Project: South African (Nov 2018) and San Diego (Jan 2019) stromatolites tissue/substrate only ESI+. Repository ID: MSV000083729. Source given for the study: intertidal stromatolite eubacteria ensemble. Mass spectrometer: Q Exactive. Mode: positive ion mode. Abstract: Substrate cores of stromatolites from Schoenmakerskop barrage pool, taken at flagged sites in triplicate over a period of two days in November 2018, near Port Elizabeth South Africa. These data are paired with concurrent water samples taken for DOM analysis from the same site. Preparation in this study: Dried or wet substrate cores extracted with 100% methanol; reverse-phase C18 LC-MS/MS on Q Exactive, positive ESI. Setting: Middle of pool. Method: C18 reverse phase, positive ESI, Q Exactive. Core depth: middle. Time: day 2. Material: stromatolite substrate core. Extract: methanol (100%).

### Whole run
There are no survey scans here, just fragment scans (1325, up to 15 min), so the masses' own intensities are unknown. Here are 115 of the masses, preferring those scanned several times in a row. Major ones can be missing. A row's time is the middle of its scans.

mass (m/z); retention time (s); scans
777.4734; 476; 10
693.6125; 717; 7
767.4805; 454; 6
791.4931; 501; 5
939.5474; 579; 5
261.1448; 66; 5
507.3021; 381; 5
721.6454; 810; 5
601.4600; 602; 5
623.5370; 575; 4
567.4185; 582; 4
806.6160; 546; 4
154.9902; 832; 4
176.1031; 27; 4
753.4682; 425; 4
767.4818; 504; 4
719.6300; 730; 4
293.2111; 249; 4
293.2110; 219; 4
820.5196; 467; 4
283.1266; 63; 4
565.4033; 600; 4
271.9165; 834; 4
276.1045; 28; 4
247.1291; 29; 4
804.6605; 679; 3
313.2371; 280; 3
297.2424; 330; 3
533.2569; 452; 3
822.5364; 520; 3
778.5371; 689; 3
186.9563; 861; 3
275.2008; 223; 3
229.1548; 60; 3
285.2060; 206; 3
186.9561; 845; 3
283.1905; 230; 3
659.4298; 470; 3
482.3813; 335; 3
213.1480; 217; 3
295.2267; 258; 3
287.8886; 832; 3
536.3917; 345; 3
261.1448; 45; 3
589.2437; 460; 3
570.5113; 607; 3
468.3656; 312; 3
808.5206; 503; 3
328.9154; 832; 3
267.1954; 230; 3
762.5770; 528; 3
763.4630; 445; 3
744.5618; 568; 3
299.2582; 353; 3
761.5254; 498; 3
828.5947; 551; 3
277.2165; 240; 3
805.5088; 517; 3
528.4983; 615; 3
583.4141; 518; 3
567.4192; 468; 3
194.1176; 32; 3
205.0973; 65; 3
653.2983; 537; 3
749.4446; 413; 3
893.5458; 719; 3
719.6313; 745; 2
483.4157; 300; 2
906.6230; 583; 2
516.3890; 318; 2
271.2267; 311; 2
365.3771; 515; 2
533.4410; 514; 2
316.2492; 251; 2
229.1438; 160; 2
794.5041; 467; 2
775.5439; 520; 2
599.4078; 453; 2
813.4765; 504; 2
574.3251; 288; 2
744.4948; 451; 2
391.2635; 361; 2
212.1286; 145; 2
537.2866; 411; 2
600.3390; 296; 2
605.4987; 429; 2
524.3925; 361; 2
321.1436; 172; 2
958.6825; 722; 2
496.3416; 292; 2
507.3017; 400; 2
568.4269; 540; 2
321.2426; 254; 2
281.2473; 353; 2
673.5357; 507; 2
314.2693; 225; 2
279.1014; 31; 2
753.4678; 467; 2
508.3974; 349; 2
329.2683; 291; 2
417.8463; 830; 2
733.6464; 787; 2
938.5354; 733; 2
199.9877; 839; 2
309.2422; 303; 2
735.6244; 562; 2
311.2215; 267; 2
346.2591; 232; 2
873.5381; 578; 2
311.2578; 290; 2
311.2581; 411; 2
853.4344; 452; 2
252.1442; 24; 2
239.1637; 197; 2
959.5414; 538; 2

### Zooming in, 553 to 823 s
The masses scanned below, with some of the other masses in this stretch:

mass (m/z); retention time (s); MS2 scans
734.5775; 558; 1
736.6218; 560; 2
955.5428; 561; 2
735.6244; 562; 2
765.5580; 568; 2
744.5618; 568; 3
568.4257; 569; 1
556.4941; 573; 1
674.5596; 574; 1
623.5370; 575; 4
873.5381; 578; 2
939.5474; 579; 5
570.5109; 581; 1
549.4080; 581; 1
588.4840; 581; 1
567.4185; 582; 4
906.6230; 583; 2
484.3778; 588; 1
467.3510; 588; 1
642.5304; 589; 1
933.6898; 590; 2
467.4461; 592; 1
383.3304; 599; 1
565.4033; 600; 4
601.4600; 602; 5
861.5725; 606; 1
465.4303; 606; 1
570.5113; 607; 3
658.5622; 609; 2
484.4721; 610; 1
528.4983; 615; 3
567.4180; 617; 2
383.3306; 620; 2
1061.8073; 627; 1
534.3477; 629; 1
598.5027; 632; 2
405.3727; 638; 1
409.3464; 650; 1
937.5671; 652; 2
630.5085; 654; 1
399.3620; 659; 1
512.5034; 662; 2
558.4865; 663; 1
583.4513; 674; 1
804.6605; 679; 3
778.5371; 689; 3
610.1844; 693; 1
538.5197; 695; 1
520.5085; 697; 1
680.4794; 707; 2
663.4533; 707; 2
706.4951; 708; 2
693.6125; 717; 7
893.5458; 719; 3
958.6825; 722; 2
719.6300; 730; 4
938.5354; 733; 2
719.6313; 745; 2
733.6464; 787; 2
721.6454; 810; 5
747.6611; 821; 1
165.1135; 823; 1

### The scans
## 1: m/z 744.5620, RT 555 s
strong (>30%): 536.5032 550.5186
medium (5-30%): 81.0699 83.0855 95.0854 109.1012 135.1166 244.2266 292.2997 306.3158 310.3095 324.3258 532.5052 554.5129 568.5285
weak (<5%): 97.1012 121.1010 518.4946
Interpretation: Likely formula C41H77NO10 ([M+H]+, ion C41H78NO10+). Class: Sphingolipids.
Structure candidates for C41H77NO10 [M+H]+, most likely first: CCCCCCCCCCCCC(O)C(=O)NC(COC1OC(C(=O)O)C(O)C(O)C1O)C(O)CCCCCCCCCC1CC1CCCCCC, p=0.50; none of these, p=0.50
Peak assignments: 568.5285 = C35H70NO4+ (loss of C6H8O6); 554.5129 = C34H68NO4+ (loss of C7H10O6); 550.5186 = C35H68NO3+ (loss of C6H10O7); 536.5032 = C34H66NO3+; 324.3258 = C21H42NO+; 310.3095 = C20H40NO+; 306.3158 = C21H40N+; 292.2997 = C20H38N+; 244.2266 = C14H30NO2+; 135.1166 = C10H15+; 109.1012 = C8H13+; 97.1012 = C7H13+; 95.0854 = C7H11+; 83.0855 = C6H11+; 81.0699 = C6H9+

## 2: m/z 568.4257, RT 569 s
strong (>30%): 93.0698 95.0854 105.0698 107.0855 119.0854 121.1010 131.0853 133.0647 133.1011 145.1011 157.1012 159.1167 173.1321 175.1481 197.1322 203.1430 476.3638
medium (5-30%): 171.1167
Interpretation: Small ions: 173.1321 C13H17+, 171.1167 C13H15+, 159.1167 C12H15+, 157.1012 C12H13+, 145.1011 C11H13+, 133.1011 C10H13+, 131.0853 C10H11+, 121.1010 C9H13+, 119.0854 C9H11+, 107.0855 C8H11+, 105.0698 C8H9+, 95.0854 C7H11+, 93.0698 C7H9+. Candidate ion formulas, none certain: C38H54N3O+ 0.28. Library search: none.

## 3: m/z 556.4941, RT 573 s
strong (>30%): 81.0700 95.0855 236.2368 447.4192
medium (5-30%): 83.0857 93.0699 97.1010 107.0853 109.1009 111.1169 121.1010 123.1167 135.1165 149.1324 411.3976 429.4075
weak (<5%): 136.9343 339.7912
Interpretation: The ion is C33H66NO5+.
Peak assignments: 447.4192 = C30H55O2+; 429.4075 = C30H53O+; 411.3976 = C30H51+; 236.2368 = C16H30N+; 149.1324 = C11H17+; 135.1165 = C10H15+; 123.1167 = C9H15+; 121.1010 = C9H13+; 111.1169 = C8H15+; 109.1009 = C8H13+; 107.0853 = C8H11+; 97.1010 = C7H13+; 95.0855 = C7H11+; 93.0699 = C7H9+; 83.0857 = C6H11+; 81.0700 = C6H9+

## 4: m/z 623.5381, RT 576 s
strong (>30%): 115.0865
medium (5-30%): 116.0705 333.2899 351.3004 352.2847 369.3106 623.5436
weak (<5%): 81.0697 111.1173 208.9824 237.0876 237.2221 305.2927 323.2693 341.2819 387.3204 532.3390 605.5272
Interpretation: Likely formula C37H70N2O5 ([M+H]+, ion C37H71N2O5+).
Peak assignments: 387.3204 = C21H43N2O4+; 369.3106 = C21H41N2O3+; 352.2847 = C21H38NO3+; 351.3004 = C21H39N2O2+; 333.2899 = C21H37N2O+; 116.0705 = C5H10NO2+; 115.0865 = C5H11N2O+

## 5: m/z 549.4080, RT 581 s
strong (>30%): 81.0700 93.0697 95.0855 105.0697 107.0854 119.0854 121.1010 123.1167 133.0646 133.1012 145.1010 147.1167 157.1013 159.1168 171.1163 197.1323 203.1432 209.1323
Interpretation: Best ion formula, uncertain: C40H53O+.
Peak assignments: 209.1323 = C16H17+; 203.1432 = C14H19O+; 197.1323 = C15H17+; 171.1163 = C13H15+; 159.1168 = C12H15+; 157.1013 = C12H13+; 147.1167 = C11H15+; 145.1010 = C11H13+; 133.1012 = C10H13+; 133.0646 = C9H9O+; 123.1167 = C9H15+; 121.1010 = C9H13+; 119.0854 = C9H11+; 107.0854 = C8H11+; 105.0697 = C8H9+; 95.0855 = C7H11+; 93.0697 = C7H9+; 81.0700 = C6H9+

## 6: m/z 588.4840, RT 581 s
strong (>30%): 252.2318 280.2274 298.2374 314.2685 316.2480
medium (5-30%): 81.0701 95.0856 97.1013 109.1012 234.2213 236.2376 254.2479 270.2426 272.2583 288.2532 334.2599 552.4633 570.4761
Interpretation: Likely formula C33H65NO7 ([M+H]+, ion C33H66NO7+).
Peak assignments: 552.4633 = C33H62NO5+ (loss of 2 H2O); 334.2599 = C17H36NO5+; 316.2480 = C17H34NO4+; 314.2685 = C18H36NO3+; 298.2374 = C17H32NO3+; 288.2532 = C16H34NO3+; 280.2274 = C17H30NO2+; 272.2583 = C16H34NO2+; 270.2426 = C16H32NO2+; 254.2479 = C16H32NO+; 252.2318 = C16H30NO+; 236.2376 = C16H30N+; 234.2213 = C16H28N+; 109.1012 = C8H13+; 97.1013 = C7H13+; 95.0856 = C7H11+; 81.0701 = C6H9+

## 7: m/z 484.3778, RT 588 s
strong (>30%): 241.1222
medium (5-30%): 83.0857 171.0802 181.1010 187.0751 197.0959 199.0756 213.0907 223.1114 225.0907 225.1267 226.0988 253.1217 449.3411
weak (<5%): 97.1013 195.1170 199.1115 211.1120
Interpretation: The ion is C31H50NO3+.
Peak assignments: 449.3411 = C31H45O2+ (loss of H2O + NH3); 253.1217 = C17H17O2+; 241.1222 = C16H17O2+; 225.1267 = C16H17O+; 225.0907 = C15H13O2+; 223.1114 = C16H15O+; 213.0907 = C14H13O2+; 211.1120 = C15H15O+; 199.1115 = C14H15O+; 199.0756 = C13H11O2+; 197.0959 = C14H13O+; 195.1170 = C15H15+; 187.0751 = C12H11O2+; 181.1010 = C14H13+; 171.0802 = C12H11O+; 97.1013 = C7H13+; 83.0857 = C6H11+

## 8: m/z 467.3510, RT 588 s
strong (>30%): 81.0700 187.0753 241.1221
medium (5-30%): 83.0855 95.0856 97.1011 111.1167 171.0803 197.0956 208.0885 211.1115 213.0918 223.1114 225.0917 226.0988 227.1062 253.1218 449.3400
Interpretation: The ion is C31H47O3+. Class: Prenol lipids.
Peak assignments: 449.3400 = C31H45O2+ (loss of H2O); 253.1218 = C17H17O2+; 241.1221 = C16H17O2+; 227.1062 = C15H15O2+; 226.0988 = C15H14O2+•; 225.0917 = C15H13O2+; 223.1114 = C16H15O+; 213.0918 = C14H13O2+; 211.1115 = C15H15O+; 197.0956 = C14H13O+; 187.0753 = C12H11O2+; 171.0803 = C12H11O+; 111.1167 = C8H15+; 97.1011 = C7H13+; 95.0856 = C7H11+; 83.0855 = C6H11+; 81.0700 = C6H9+

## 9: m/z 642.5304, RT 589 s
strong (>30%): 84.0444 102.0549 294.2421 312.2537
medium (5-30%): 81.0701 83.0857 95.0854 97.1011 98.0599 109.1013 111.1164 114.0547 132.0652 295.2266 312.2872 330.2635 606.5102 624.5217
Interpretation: The ion is C37H72NO7+.
Peak assignments: 624.5217 = C37H70NO6+ (loss of H2O); 606.5102 = C37H68NO5+ (loss of 2 H2O); 330.2635 = C18H36NO4+; 312.2537 = C18H34NO3+; 295.2266 = C18H31O3+; 294.2421 = C18H32NO2+; 132.0652 = C5H10NO3+; 114.0547 = C5H8NO2+; 111.1164 = C8H15+; 109.1013 = C8H13+; 102.0549 = C4H8NO2+; 98.0599 = C5H8NO+; 97.1011 = C7H13+; 95.0854 = C7H11+; 84.0444 = C4H6NO+; 83.0857 = C6H11+; 81.0701 = C6H9+

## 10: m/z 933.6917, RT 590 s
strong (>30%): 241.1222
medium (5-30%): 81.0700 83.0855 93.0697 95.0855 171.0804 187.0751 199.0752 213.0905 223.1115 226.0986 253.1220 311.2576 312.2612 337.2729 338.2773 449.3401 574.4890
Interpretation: The ion is C62H93O6+. Class: Prenol lipids.
Structure candidates for C31H46O3 [2M+H]+, most likely first: Phytonadione epoxide, (E,2S,3R)-, CC(=CCC12OC1(C)C(=O)c1ccccc1C2=O)CCCC(C)CCCC(C)CCCC(C)C, p=0.23; CC(=CCC1=C(C)C(=O)c2ccccc2C1=O)CC(O)CC(C)CCCC(C)CCCC(C)C, p=0.19; none of these, p=0.58
Peak assignments: 449.3401 = C31H45O2+; 337.2729 = C21H37O3+; 311.2576 = C19H35O3+; 253.1220 = C17H17O2+; 241.1222 = C16H17O2+; 223.1115 = C16H15O+; 213.0905 = C14H13O2+; 199.0752 = C13H11O2+; 187.0751 = C12H11O2+; 171.0804 = C12H11O+; 95.0855 = C7H11+; 93.0697 = C7H9+; 83.0855 = C6H11+; 81.0700 = C6H9+

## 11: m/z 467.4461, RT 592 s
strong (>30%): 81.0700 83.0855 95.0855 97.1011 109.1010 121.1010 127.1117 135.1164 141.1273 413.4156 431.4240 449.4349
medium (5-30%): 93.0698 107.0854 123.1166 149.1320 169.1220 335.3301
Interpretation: Likely formula C30H58O3 ([M+H]+, ion C30H59O3+).
Peak assignments: 449.4349 = C30H57O2+ (loss of H2O); 431.4240 = C30H55O+ (loss of 2 H2O); 413.4156 = C30H53+ (loss of 3 H2O); 335.3301 = C23H43O+ (loss of C7H16O2); 169.1220 = C10H17O2+; 149.1320 = C11H17+; 141.1273 = C9H17O+; 135.1164 = C10H15+; 127.1117 = C8H15O+; 123.1166 = C9H15+; 121.1010 = C9H13+; 109.1010 = C8H13+; 107.0854 = C8H11+; 97.1011 = C7H13+; 95.0855 = C7H11+; 93.0698 = C7H9+; 83.0855 = C6H11+; 81.0700 = C6H9+

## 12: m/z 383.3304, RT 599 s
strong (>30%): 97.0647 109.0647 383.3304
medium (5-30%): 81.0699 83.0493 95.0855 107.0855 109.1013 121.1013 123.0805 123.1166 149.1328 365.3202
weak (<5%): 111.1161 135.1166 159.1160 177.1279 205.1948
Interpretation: The ion is C27H43O+.
Peak assignments: 383.3304 = C27H43O+ (precursor); 365.3202 = C27H41+ (loss of H2O); 205.1948 = C15H25+ (loss of C12H18O); 177.1279 = C12H17O+; 159.1160 = C12H15+; 149.1328 = C11H17+; 135.1166 = C10H15+; 123.1166 = C9H15+; 123.0805 = C8H11O+; 121.1013 = C9H13+; 109.1013 = C8H13+; 109.0647 = C7H9O+; 107.0855 = C8H11+; 97.0647 = C6H9O+; 95.0855 = C7H11+; 83.0493 = C5H7O+; 81.0699 = C6H9+

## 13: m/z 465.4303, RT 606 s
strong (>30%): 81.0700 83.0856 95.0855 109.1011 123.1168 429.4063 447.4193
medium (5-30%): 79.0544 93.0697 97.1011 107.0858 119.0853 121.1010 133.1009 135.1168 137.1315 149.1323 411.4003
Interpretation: The ion is C30H57O3+.
Peak assignments: 447.4193 = C30H55O2+ (loss of H2O); 411.4003 = C30H51+ (loss of 3 H2O); 149.1323 = C11H17+; 137.1315 = C10H17+; 135.1168 = C10H15+; 133.1009 = C10H13+; 123.1168 = C9H15+; 121.1010 = C9H13+; 119.0853 = C9H11+; 109.1011 = C8H13+; 107.0858 = C8H11+; 97.1011 = C7H13+; 95.0855 = C7H11+; 93.0697 = C7H9+; 83.0856 = C6H11+; 81.0700 = C6H9+; 79.0544 = C6H7+

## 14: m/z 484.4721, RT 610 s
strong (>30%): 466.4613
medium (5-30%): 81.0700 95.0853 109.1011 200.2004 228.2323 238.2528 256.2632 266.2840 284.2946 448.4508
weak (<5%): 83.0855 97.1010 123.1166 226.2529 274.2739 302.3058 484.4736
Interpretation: Likely formula C30H61NO3 ([M+H]+, ion C30H62NO3+).
Peak assignments: 484.4736 = C30H62NO3+ (precursor); 466.4613 = C30H60NO2+ (loss of H2O); 448.4508 = C30H58NO+ (loss of 2 H2O); 284.2946 = C18H38NO+; 266.2840 = C18H36N+; 256.2632 = C16H34NO+; 238.2528 = C16H32N+; 228.2323 = C14H30NO+; 200.2004 = C12H26NO+; 109.1011 = C8H13+; 95.0853 = C7H11+; 83.0855 = C6H11+; 81.0700 = C6H9+

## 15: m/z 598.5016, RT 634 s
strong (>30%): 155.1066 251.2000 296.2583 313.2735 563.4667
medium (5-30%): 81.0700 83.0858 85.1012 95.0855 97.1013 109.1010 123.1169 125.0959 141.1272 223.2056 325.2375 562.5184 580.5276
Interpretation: The ion is C35H68NO6+.
Peak assignments: 563.4667 = C35H63O5+ (loss of H2O + NH3); 325.2375 = C19H33O4+; 313.2735 = C19H37O3+; 296.2583 = C18H34NO2+; 251.2000 = C16H27O2+; 223.2056 = C15H27O+; 155.1066 = C9H15O2+; 141.1272 = C9H17O+; 125.0959 = C8H13O+; 123.1169 = C9H15+; 109.1010 = C8H13+; 97.1013 = C7H13+; 95.0855 = C7H11+; 85.1012 = C6H13+; 83.0858 = C6H11+; 81.0700 = C6H9+

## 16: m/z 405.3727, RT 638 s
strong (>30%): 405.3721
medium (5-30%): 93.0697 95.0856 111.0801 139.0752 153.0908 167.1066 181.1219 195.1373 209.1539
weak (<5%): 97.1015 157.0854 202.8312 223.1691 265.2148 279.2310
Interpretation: The ion is best explained as C27H49O2+.
Peak assignments: 405.3721 = C27H49O2+ (precursor); 279.2310 = C18H31O2+ (loss of C9H18); 265.2148 = C17H29O2+ (loss of C10H20); 223.1691 = C14H23O2+ (loss of C13H26); 209.1539 = C13H21O2+ (loss of C14H28); 195.1373 = C12H19O2+; 181.1219 = C11H17O2+; 167.1066 = C10H15O2+; 153.0908 = C9H13O2+; 139.0752 = C8H11O2+; 111.0801 = C7H11O+; 97.1015 = C7H13+; 95.0856 = C7H11+; 93.0697 = C7H9+

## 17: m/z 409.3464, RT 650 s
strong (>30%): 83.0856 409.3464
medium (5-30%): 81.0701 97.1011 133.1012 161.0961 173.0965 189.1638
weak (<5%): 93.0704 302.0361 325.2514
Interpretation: The ion is C29H45O+.
Peak assignments: 409.3464 = C29H45O+ (precursor); 325.2514 = C23H33O+ (loss of C6H12); 189.1638 = C14H21+; 173.0965 = C12H13O+; 161.0961 = C11H13O+; 133.1012 = C10H13+; 97.1011 = C7H13+; 93.0704 = C7H9+; 83.0856 = C6H11+; 81.0701 = C6H9+

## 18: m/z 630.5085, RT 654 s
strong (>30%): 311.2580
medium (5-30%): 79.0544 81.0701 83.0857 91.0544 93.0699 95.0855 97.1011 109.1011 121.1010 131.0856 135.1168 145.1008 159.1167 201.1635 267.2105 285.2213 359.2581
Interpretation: Tentative: DG 16:1_20:5 (C39H64O5, [M+NH4]+). Double-bond positions are not determined.
Peak assignments: 359.2581 = C23H35O3+; 311.2580 = C19H35O3+; 285.2213 = C20H29O+; 267.2105 = C20H27+; 201.1635 = C15H21+; 159.1167 = C12H15+; 145.1008 = C11H13+; 135.1168 = C10H15+; 131.0856 = C10H11+; 121.1010 = C9H13+; 109.1011 = C8H13+; 97.1011 = C7H13+; 95.0855 = C7H11+; 93.0699 = C7H9+; 91.0544 = C7H7+

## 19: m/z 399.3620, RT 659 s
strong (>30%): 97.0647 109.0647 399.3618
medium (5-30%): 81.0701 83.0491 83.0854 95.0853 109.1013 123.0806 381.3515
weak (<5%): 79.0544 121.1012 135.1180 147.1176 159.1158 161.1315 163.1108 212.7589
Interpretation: [M+H]+ of C28H46O; best candidate, uncertain: campest-4-en-3-one, CC(C)C(C)CCC(C)C1CCC2C3CCC4=CC(=O)CCC4(C)C3CCC12C.
Structure candidates for C28H46O [M+H]+, most likely first: campest-4-en-3-one, CC(C)C(C)CCC(C)C1CCC2C3CCC4=CC(=O)CCC4(C)C3CCC12C, p=0.69; CCC(C)CCCC(C)C1CCC2C3CCC4=CC(=O)CCC4(C)C3CCC12C, p=0.03; none of these, p=0.28
Peak assignments: 399.3618 = C28H47O+ (precursor); 381.3515 = C28H45+ (loss of H2O); 159.1158 = C12H15+; 123.0806 = C8H11O+; 121.1012 = C9H13+; 109.1013 = C8H13+; 109.0647 = C7H9O+; 97.0647 = C6H9O+; 95.0853 = C7H11+; 83.0854 = C6H11+; 83.0491 = C5H7O+; 81.0701 = C6H9+; 79.0544 = C6H7+

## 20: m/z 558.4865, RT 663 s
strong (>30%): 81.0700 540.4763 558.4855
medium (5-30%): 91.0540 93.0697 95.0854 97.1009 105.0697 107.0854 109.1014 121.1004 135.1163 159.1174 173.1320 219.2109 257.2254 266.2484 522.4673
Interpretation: Best ion formula, uncertain: C36H64NO3+.
Peak assignments: 558.4855 = C36H64NO3+ (precursor); 540.4763 = C36H62NO2+ (loss of H2O); 522.4673 = C36H60NO+ (loss of 2 H2O); 266.2484 = C17H32NO+; 257.2254 = C19H29+; 219.2109 = C16H27+; 173.1320 = C13H17+; 159.1174 = C12H15+; 135.1163 = C10H15+; 121.1004 = C9H13+; 109.1014 = C8H13+; 107.0854 = C8H11+; 105.0697 = C8H9+; 97.1009 = C7H13+; 95.0854 = C7H11+; 93.0697 = C7H9+; 91.0540 = C7H7+; 81.0700 = C6H9+

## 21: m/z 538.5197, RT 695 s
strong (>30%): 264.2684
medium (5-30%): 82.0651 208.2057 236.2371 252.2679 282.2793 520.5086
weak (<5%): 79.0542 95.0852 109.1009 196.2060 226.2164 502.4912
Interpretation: Cer 18:1;O2/16:0, C34H67NO3, [M+H]+; ceramide by its class-specific fragments.
Peak assignments: 520.5086 = C34H66NO2+ (loss of H2O); 282.2793 = C18H36NO+; 264.2684 = C18H34N+; 252.2679 = C17H34N+; 236.2371 = C16H30N+; 208.2057 = C14H26N+; 196.2060 = C13H26N+; 82.0651 = C5H8N+

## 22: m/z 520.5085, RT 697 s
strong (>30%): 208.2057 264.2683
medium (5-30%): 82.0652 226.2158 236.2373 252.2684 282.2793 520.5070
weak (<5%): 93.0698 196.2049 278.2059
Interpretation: Comes out with scan 21, and together they fit one molecule, C34H67NO3, as [M+H]+ there and [M+H-H2O]+ here. Lipid: Cer 34:1;O2 (C34H67NO3, [M+H-H2O]+).
Peak assignments: 520.5070 = C34H66NO2+ (precursor); 282.2793 = C18H36NO+; 264.2683 = C18H34N+; 252.2684 = C17H34N+; 236.2373 = C16H30N+; 226.2158 = C14H28NO+; 208.2057 = C14H26N+; 82.0652 = C5H8N+

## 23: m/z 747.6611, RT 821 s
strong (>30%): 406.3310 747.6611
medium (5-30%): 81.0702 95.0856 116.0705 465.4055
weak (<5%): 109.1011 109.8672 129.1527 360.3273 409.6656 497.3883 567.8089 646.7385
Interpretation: Candidate ion formulas, none certain: C46H87N2O5+ 0.53. Assuming C46H87N2O5+: fragment formulas: 465.4055 C28H53N2O3+, 406.3310 C25H44NO3+, 360.3273 C24H42NO+, 116.0705 C5H10NO2+, 109.1011 C8H13+, 95.0856 C7H11+, 81.0702 C6H9+. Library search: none.

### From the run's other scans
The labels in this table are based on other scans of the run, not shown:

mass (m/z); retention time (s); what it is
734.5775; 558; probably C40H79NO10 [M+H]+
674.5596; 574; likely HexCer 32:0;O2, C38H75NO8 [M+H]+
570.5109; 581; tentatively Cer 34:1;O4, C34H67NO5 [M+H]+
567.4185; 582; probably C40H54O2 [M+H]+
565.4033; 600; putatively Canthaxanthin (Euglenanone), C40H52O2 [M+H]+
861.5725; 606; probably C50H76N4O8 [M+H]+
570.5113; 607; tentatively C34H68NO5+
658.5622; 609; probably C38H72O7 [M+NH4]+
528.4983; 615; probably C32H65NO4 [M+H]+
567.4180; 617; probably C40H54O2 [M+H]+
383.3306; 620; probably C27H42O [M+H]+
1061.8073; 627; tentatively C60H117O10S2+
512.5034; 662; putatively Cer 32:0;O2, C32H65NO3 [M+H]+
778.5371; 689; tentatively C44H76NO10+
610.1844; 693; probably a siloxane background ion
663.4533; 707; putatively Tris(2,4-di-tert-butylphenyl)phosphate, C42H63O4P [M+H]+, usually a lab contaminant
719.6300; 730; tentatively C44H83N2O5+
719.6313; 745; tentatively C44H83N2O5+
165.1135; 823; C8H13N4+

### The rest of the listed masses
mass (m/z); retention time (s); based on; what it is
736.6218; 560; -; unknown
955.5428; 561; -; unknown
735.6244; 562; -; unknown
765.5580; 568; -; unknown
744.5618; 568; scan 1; probably C41H77NO10 [M+H]+
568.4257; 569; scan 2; unknown
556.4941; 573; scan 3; C33H66NO5+
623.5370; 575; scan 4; probably C37H70N2O5 [M+H]+
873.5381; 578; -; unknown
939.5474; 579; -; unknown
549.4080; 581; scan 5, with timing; probably [M+H-H2O]+ of the molecule that gives 567.4185 (C40H54O2)
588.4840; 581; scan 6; probably C33H65NO7 [M+H]+
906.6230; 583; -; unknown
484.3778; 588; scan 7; C31H50NO3+
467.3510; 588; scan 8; C31H47O3+
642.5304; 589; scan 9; C37H72NO7+
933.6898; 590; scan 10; C62H93O6+
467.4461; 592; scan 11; probably C30H58O3 [M+H]+
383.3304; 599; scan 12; C27H43O+
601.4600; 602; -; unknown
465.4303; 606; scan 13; C30H57O3+
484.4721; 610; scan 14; probably C30H61NO3 [M+H]+
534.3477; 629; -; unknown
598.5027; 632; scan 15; C35H68NO6+
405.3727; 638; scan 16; C27H49O2+
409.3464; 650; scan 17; C29H45O+
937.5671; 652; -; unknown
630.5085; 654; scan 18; tentatively DG 16:1_20:5 or an isomer, C39H64O5 [M+NH4]+
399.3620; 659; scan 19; tentatively campest-4-en-3-one, C28H46O [M+H]+
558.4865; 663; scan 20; tentatively C36H64NO3+
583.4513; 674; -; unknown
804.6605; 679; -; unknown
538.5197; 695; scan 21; Cer 18:1;O2/16:0, C34H67NO3 [M+H]+
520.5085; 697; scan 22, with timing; probably [M+H-H2O]+ of the molecule that gives 538.5197 (Cer 18:1;O2/16:0)
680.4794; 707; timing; probably [M+NH4]+ of the molecule that gives 663.4533 (putatively Tris(2,4-di-tert-butylphenyl)phosphate), usually a lab contaminant
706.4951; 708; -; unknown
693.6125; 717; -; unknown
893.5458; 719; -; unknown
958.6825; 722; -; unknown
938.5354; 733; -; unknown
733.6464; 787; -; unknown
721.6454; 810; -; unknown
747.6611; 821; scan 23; unknown

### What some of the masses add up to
- At 582 s, 2 masses probably come from one molecule, C40H54O2: 567.4185 [M+H]+ and 549.4080 [M+H-H2O]+.
- At 695 s, 2 masses probably come from one molecule, Cer 18:1;O2/16:0 (C34H67NO3): 538.5197 [M+H]+ and 520.5085 [M+H-H2O]+.
- At 707 s, 2 masses probably come from one molecule, putatively Tris(2,4-di-tert-butylphenyl)phosphate (C42H63O4P), usually a lab contaminant: 663.4533 [M+H]+ and 680.4794 [M+NH4]+.